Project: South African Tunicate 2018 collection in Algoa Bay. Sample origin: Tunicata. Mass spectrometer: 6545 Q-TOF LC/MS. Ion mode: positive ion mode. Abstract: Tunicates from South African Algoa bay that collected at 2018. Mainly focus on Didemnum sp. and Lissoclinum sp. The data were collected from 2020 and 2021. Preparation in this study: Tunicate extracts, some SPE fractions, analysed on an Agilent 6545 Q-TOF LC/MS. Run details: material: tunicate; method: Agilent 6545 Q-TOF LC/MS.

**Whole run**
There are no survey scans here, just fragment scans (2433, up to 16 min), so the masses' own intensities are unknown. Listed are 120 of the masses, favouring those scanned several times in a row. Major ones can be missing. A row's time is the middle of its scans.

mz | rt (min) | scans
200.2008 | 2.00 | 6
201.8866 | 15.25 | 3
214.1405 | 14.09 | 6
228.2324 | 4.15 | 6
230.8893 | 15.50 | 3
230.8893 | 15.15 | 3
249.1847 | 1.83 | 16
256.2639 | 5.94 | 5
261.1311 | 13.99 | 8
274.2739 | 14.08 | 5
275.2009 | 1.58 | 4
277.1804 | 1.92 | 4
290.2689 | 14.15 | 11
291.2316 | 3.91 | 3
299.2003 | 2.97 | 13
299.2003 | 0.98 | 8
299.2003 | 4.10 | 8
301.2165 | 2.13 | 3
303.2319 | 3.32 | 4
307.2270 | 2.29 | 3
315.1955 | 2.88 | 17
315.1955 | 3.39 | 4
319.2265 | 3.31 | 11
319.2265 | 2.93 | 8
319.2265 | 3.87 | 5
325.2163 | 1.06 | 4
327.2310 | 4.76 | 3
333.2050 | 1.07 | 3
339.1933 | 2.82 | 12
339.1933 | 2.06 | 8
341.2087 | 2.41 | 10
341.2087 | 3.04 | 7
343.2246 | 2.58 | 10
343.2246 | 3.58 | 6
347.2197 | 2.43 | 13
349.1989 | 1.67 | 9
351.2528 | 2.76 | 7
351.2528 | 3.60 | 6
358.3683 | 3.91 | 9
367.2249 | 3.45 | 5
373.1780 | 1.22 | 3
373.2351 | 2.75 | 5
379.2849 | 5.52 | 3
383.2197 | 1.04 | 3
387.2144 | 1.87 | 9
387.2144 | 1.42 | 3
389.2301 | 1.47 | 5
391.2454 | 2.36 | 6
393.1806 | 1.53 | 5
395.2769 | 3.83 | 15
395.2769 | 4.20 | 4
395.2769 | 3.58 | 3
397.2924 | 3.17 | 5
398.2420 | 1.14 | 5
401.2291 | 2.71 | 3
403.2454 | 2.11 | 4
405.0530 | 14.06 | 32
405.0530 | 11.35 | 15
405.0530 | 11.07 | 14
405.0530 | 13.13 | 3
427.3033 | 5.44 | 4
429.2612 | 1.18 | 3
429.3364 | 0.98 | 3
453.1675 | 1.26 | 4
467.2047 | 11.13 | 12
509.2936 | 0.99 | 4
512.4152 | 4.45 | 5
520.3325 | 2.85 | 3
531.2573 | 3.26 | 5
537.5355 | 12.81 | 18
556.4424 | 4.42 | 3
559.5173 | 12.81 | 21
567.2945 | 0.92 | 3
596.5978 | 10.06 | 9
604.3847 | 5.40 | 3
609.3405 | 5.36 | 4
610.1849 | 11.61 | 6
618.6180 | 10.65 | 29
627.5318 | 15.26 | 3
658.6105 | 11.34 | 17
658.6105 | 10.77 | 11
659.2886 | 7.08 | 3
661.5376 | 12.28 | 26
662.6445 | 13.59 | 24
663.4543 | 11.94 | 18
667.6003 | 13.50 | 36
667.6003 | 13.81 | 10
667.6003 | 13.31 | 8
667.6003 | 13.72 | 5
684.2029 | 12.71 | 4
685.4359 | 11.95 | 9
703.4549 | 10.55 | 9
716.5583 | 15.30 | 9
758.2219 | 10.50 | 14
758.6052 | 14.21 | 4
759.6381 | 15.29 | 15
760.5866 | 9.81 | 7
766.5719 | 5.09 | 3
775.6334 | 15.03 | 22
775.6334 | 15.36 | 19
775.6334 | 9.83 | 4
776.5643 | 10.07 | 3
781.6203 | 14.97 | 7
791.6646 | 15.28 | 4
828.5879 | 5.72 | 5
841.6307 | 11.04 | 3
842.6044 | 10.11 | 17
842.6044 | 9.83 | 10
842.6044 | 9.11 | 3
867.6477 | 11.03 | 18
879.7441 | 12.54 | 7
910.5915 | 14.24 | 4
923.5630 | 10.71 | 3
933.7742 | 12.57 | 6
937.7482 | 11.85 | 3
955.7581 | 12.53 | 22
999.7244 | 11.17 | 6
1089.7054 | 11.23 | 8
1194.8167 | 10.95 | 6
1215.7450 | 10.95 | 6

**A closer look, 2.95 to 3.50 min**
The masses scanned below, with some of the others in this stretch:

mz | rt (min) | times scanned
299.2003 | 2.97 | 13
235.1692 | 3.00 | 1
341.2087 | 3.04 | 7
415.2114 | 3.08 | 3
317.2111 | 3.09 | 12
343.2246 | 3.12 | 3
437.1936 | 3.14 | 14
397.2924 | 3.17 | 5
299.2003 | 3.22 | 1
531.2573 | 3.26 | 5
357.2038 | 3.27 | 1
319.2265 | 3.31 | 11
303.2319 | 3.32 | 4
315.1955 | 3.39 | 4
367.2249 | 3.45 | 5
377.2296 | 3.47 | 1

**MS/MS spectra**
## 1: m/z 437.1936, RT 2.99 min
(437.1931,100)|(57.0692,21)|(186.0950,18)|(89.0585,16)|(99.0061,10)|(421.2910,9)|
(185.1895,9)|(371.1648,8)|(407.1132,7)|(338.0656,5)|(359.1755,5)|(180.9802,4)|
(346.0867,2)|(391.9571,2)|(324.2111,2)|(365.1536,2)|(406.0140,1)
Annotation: Ion formula probably C24H30NaO6+. A better scan would help confirm this.

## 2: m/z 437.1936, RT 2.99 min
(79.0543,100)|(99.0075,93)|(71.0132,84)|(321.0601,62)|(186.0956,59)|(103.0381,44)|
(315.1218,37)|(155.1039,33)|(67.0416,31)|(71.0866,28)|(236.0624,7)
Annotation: Tentatively Eplerenone, COC(=O)C1CC2=CC(=O)CCC2(C)C23OC2CC2(C)C(CCC24CCC(=O)O4)C13 or a related isomer (C24H30O6, [M+Na]+). A better scan would help confirm this.
Candidates for C24H30O6 [M+Na]+, with the chance of each:
  Eplerenone, COC(=O)C1CC2=CC(=O)CCC2(C)C23OC2CC2(C)C(CCC24CCC(=O)O4)C13 28%
  other 72%

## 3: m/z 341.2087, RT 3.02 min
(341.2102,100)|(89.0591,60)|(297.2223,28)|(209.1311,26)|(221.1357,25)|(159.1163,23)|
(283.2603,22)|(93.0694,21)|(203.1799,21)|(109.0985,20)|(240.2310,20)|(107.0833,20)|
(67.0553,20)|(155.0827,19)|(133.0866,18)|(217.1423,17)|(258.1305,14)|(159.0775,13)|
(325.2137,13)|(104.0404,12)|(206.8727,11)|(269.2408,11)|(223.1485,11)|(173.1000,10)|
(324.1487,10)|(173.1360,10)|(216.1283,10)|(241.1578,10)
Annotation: Fragment formulas: 203.1799 C15H23+, 159.1163 C12H15+, 159.0775 C9H12NaO+, 93.0694 C7H9+. Ion formula probably C20H30NaO3+.
Candidates for C20H30O3 [M+Na]+, with the chance of each:
  Oxymesterone, CC12CCC(=O)C(O)=C1CCC1C2CCC2(C)C1CCC2(C)O 23%
  other 77%

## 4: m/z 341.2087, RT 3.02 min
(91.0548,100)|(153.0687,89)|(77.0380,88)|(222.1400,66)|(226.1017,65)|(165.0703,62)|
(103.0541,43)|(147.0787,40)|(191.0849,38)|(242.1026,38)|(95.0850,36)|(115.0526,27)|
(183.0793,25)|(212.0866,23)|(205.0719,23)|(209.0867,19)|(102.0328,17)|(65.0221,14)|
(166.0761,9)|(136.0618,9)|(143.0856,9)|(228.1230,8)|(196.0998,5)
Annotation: Ion formula probably C20H30NaO3+. A better scan would help confirm this.
Candidates for C20H30O3 [M+Na]+, with the chance of each:
  Oxymesterone, CC12CCC(=O)C(O)=C1CCC1C2CCC2(C)C1CCC2(C)O 17%
  other 83%

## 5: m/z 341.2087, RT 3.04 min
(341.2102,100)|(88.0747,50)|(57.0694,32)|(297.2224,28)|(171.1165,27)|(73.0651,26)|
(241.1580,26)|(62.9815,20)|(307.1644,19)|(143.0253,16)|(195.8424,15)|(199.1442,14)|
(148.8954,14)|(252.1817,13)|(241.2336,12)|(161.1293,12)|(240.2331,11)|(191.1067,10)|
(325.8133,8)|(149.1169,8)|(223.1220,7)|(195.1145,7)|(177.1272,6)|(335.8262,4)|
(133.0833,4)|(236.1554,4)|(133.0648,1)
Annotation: Ion formula probably C20H30NaO3+. A better scan would help confirm this.

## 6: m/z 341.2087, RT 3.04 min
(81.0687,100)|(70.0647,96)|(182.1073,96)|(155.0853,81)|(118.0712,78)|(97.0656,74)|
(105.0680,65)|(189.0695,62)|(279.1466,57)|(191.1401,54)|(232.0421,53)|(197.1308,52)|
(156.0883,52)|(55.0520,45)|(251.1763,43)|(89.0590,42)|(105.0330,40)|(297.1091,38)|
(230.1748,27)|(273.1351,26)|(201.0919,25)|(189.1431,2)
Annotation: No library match. No confident formula. Low-mass fragments fit 97.0656 C6H9O+, 89.0590 C4H9O2+, 70.0647 C4H8N+. Possible markers: 89.0590 (polyethylene glycol unit), 70.0647 (proline immonium).

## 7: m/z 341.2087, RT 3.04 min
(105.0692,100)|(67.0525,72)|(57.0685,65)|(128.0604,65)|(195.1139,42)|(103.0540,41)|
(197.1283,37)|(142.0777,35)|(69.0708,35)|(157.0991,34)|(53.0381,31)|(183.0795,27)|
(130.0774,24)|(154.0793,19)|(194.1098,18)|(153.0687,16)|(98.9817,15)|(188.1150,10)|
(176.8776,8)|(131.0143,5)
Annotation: Ion formula probably C20H30NaO3+.

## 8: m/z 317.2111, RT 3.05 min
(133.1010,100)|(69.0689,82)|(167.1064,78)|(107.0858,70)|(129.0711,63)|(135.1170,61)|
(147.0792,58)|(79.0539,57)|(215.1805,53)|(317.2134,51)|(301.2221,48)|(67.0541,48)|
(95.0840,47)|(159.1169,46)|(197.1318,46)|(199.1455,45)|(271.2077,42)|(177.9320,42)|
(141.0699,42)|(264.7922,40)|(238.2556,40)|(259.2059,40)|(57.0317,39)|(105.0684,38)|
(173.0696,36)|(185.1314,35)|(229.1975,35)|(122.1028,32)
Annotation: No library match. No confident formula. Low-mass fragments fit 135.1170 C10H15+, 133.1010 C10H13+, 107.0858 C8H11+, 79.0539 C6H7+, 67.0541 C5H7+.

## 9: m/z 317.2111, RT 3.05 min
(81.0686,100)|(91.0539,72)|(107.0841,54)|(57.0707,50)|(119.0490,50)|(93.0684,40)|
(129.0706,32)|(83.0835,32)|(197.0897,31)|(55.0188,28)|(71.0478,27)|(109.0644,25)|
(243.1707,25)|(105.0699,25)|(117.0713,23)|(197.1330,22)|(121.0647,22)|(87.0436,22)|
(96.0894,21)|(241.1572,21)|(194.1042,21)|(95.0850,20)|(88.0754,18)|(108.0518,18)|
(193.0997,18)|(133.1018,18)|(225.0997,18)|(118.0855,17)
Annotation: Assigned ions: 129.0706 C10H9+, 119.0490 C8H7O+, 91.0539 C7H7+, 57.0707 C4H9+. Ion formula C20H29O3+; adduct and structure open.

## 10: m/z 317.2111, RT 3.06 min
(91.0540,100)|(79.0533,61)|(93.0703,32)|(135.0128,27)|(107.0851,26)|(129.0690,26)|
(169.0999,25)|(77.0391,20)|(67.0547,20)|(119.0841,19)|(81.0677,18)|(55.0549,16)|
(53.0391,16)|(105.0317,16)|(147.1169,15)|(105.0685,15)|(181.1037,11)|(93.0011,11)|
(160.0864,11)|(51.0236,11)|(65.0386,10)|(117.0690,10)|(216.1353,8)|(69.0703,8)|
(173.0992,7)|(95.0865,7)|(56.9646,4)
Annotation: Assigned product ions: 129.0690 C10H9+, 107.0851 C8H11+, 93.0703 C7H9+, 91.0540 C7H7+, 79.0533 C6H7+, 77.0391 C6H5+. Ion formula C20H29O3+; adduct and structure open.
Candidates for C20H32O5 [M+H-2H2O]+, with the chance of each:
  PGI2, CCCCCC(O)C=CC1C(O)CC2OC(=CCCCC(=O)O)CC21 24%
  Prostaglandin E2, CCCCCC(O)C=CC1C(O)CC(=O)C1CC=CCCCC(=O)O 6%
  Prostaglandin H2, CCCCCC(O)C=CC1C2CC(OO2)C1CC=CCCCC(=O)O 5%
  other 65%

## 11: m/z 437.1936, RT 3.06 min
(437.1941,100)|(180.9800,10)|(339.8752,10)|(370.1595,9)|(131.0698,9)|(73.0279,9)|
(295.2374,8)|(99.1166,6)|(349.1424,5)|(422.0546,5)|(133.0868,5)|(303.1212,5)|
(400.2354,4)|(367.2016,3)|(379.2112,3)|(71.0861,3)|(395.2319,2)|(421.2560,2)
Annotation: Ion formula probably C24H30NaO6+. A better scan would help confirm this.

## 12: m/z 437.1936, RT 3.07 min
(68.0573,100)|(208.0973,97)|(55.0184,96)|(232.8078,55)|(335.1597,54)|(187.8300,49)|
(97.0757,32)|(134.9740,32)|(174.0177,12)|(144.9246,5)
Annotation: Ion formula probably C24H30NaO6+. A better scan would help confirm this. Much of the strong signal is not assigned to this ion.

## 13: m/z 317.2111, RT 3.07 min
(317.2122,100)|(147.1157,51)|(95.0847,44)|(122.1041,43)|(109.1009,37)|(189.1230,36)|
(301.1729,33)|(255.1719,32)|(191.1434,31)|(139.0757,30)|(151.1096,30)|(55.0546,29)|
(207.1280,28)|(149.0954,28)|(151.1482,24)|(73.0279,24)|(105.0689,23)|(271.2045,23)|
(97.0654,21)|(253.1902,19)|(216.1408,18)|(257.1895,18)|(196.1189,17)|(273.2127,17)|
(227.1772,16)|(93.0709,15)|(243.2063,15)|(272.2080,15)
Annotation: Peaks explained: 191.1434 C13H19O+, 109.1009 C8H13+, 95.0847 C7H11+. Ion formula C20H29O3+; adduct and structure open.

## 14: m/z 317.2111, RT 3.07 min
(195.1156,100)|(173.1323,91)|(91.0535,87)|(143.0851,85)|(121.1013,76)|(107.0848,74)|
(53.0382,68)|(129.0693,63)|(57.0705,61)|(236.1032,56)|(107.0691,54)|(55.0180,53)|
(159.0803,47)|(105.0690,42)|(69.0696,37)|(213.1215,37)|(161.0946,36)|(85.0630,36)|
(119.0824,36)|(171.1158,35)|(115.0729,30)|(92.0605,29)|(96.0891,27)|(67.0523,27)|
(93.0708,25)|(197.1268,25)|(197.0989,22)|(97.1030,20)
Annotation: Fragments: 173.1323 C13H17+, 91.0535 C7H7+. Ion formula C20H29O3+; adduct and structure open.

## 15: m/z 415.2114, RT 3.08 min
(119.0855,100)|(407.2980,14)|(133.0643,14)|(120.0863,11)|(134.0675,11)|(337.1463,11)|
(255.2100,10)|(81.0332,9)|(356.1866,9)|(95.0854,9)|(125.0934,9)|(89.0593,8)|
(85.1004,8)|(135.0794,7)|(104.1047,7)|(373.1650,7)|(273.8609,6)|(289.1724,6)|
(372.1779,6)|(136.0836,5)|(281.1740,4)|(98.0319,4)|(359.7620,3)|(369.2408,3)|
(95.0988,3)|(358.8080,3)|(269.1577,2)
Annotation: Peaks explained: 255.2100 C19H27+, 133.0643 C9H9O+, 119.0855 C9H11+, 95.0854 C7H11+, 85.1004 C6H13+, 81.0332 C5H5O+. Likely formula C24H30O6 ([M+H]+, ion C24H31O6+).

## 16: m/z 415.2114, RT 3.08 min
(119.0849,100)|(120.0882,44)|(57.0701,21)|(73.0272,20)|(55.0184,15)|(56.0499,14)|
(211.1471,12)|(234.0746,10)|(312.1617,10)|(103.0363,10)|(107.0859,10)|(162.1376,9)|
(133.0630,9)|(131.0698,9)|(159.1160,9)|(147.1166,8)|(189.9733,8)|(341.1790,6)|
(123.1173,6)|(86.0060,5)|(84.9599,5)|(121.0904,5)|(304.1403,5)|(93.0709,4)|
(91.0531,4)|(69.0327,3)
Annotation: Assigned ions: 211.1471 C16H19+, 131.0698 C6H11O3+, 119.0849 C9H11+, 107.0859 C8H11+, 57.0701 C4H9+, 55.0184 C3H3O+. Ion formula C24H31O6+; adduct and structure open.

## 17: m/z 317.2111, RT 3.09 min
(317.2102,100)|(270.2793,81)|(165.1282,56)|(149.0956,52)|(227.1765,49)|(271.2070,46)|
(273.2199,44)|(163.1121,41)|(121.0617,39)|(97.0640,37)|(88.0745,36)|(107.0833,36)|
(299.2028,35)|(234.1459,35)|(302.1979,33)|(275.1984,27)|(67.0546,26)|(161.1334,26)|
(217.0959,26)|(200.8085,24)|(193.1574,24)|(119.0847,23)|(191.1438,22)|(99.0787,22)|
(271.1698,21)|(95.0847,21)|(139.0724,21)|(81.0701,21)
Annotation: Fragment formulas: 271.2070 C19H27O+, 165.1282 C11H17O+, 149.0956 C10H13O+. Ion formula C20H29O3+; adduct and structure open.

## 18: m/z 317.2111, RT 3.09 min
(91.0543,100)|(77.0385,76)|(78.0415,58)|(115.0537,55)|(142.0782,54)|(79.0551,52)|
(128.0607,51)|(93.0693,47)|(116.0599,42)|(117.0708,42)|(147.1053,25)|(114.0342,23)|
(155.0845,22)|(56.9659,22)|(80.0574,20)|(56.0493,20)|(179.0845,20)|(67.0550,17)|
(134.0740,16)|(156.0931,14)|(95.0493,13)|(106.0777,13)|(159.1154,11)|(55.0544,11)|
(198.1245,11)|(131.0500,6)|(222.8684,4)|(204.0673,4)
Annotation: Likely formula C20H28O3 ([M+H]+, ion C20H29O3+).

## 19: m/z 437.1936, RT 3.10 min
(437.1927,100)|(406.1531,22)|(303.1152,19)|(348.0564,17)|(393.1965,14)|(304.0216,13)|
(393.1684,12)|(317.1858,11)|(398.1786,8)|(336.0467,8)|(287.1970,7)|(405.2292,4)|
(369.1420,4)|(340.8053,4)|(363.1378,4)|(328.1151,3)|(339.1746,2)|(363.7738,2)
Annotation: Ion formula probably C24H30NaO6+. A better scan would help confirm this.

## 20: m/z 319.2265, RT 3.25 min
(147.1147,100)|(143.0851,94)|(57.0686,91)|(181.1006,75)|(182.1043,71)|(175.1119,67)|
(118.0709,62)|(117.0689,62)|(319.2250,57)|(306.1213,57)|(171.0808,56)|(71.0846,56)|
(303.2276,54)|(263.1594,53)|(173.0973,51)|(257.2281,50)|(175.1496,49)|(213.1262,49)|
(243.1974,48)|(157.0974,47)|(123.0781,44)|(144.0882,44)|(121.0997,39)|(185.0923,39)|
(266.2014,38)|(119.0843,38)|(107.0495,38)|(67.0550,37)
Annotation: Ion formula probably C20H31O3+.

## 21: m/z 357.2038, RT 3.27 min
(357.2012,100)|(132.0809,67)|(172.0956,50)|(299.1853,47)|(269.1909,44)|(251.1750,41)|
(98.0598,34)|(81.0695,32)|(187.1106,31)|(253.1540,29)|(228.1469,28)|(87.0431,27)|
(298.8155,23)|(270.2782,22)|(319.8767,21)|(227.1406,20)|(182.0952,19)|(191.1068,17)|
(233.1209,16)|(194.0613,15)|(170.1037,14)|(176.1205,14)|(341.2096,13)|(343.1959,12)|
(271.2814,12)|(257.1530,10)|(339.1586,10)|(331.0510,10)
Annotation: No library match. No confident formula. Low-mass fragments fit 132.0809 C9H10N+, 87.0431 C4H7O2+, 81.0695 C6H9+.

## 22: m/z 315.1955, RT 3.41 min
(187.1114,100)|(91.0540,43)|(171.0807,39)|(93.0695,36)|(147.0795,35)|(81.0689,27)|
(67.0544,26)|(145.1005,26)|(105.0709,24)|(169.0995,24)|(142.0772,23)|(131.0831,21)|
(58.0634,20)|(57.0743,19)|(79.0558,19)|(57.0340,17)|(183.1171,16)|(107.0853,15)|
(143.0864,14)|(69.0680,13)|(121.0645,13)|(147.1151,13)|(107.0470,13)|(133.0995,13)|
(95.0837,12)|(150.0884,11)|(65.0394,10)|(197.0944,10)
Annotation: Assigned ions: 187.1114 C13H15O+, 91.0540 C7H7+. Ion formula C20H27O3+; adduct and structure open.

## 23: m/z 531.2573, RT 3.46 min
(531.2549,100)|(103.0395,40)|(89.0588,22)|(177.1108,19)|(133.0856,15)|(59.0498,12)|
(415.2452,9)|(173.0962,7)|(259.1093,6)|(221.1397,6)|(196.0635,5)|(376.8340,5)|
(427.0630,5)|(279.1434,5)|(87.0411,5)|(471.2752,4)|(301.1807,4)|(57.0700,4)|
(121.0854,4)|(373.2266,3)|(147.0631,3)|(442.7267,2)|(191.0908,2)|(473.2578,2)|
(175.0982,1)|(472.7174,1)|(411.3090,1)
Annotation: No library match. No confident formula. Low-mass fragments fit 121.0854 C5H13O3+, 103.0395 C4H7O3+, 89.0588 C4H9O2+, 59.0498 C3H7O+, 57.0700 C4H9+. Possible markers: 89.0588 (polyethylene glycol unit).

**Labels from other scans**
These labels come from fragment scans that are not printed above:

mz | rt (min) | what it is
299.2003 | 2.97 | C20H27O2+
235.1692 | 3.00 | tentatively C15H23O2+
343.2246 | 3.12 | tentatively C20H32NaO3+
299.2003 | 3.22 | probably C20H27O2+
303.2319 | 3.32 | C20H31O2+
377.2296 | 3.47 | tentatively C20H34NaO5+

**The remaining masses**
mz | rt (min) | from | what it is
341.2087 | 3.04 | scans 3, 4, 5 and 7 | tentatively C20H30NaO3+
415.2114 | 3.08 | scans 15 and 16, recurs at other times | probably C24H30O6 [M+H]+ (perhaps background, or a peak's tail)
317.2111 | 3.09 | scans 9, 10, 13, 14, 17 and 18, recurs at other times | probably C20H28O3 [M+H]+ (perhaps background, or a peak's tail)
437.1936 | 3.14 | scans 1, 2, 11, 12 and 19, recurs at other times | tentatively Eplerenone or an isomer, C24H30O6 [M+Na]+ (perhaps background, or a peak's tail)
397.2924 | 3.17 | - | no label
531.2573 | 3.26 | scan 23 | no label
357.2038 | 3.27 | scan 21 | no label
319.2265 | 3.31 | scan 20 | tentatively C20H31O3+
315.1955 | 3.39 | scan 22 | C20H27O3+
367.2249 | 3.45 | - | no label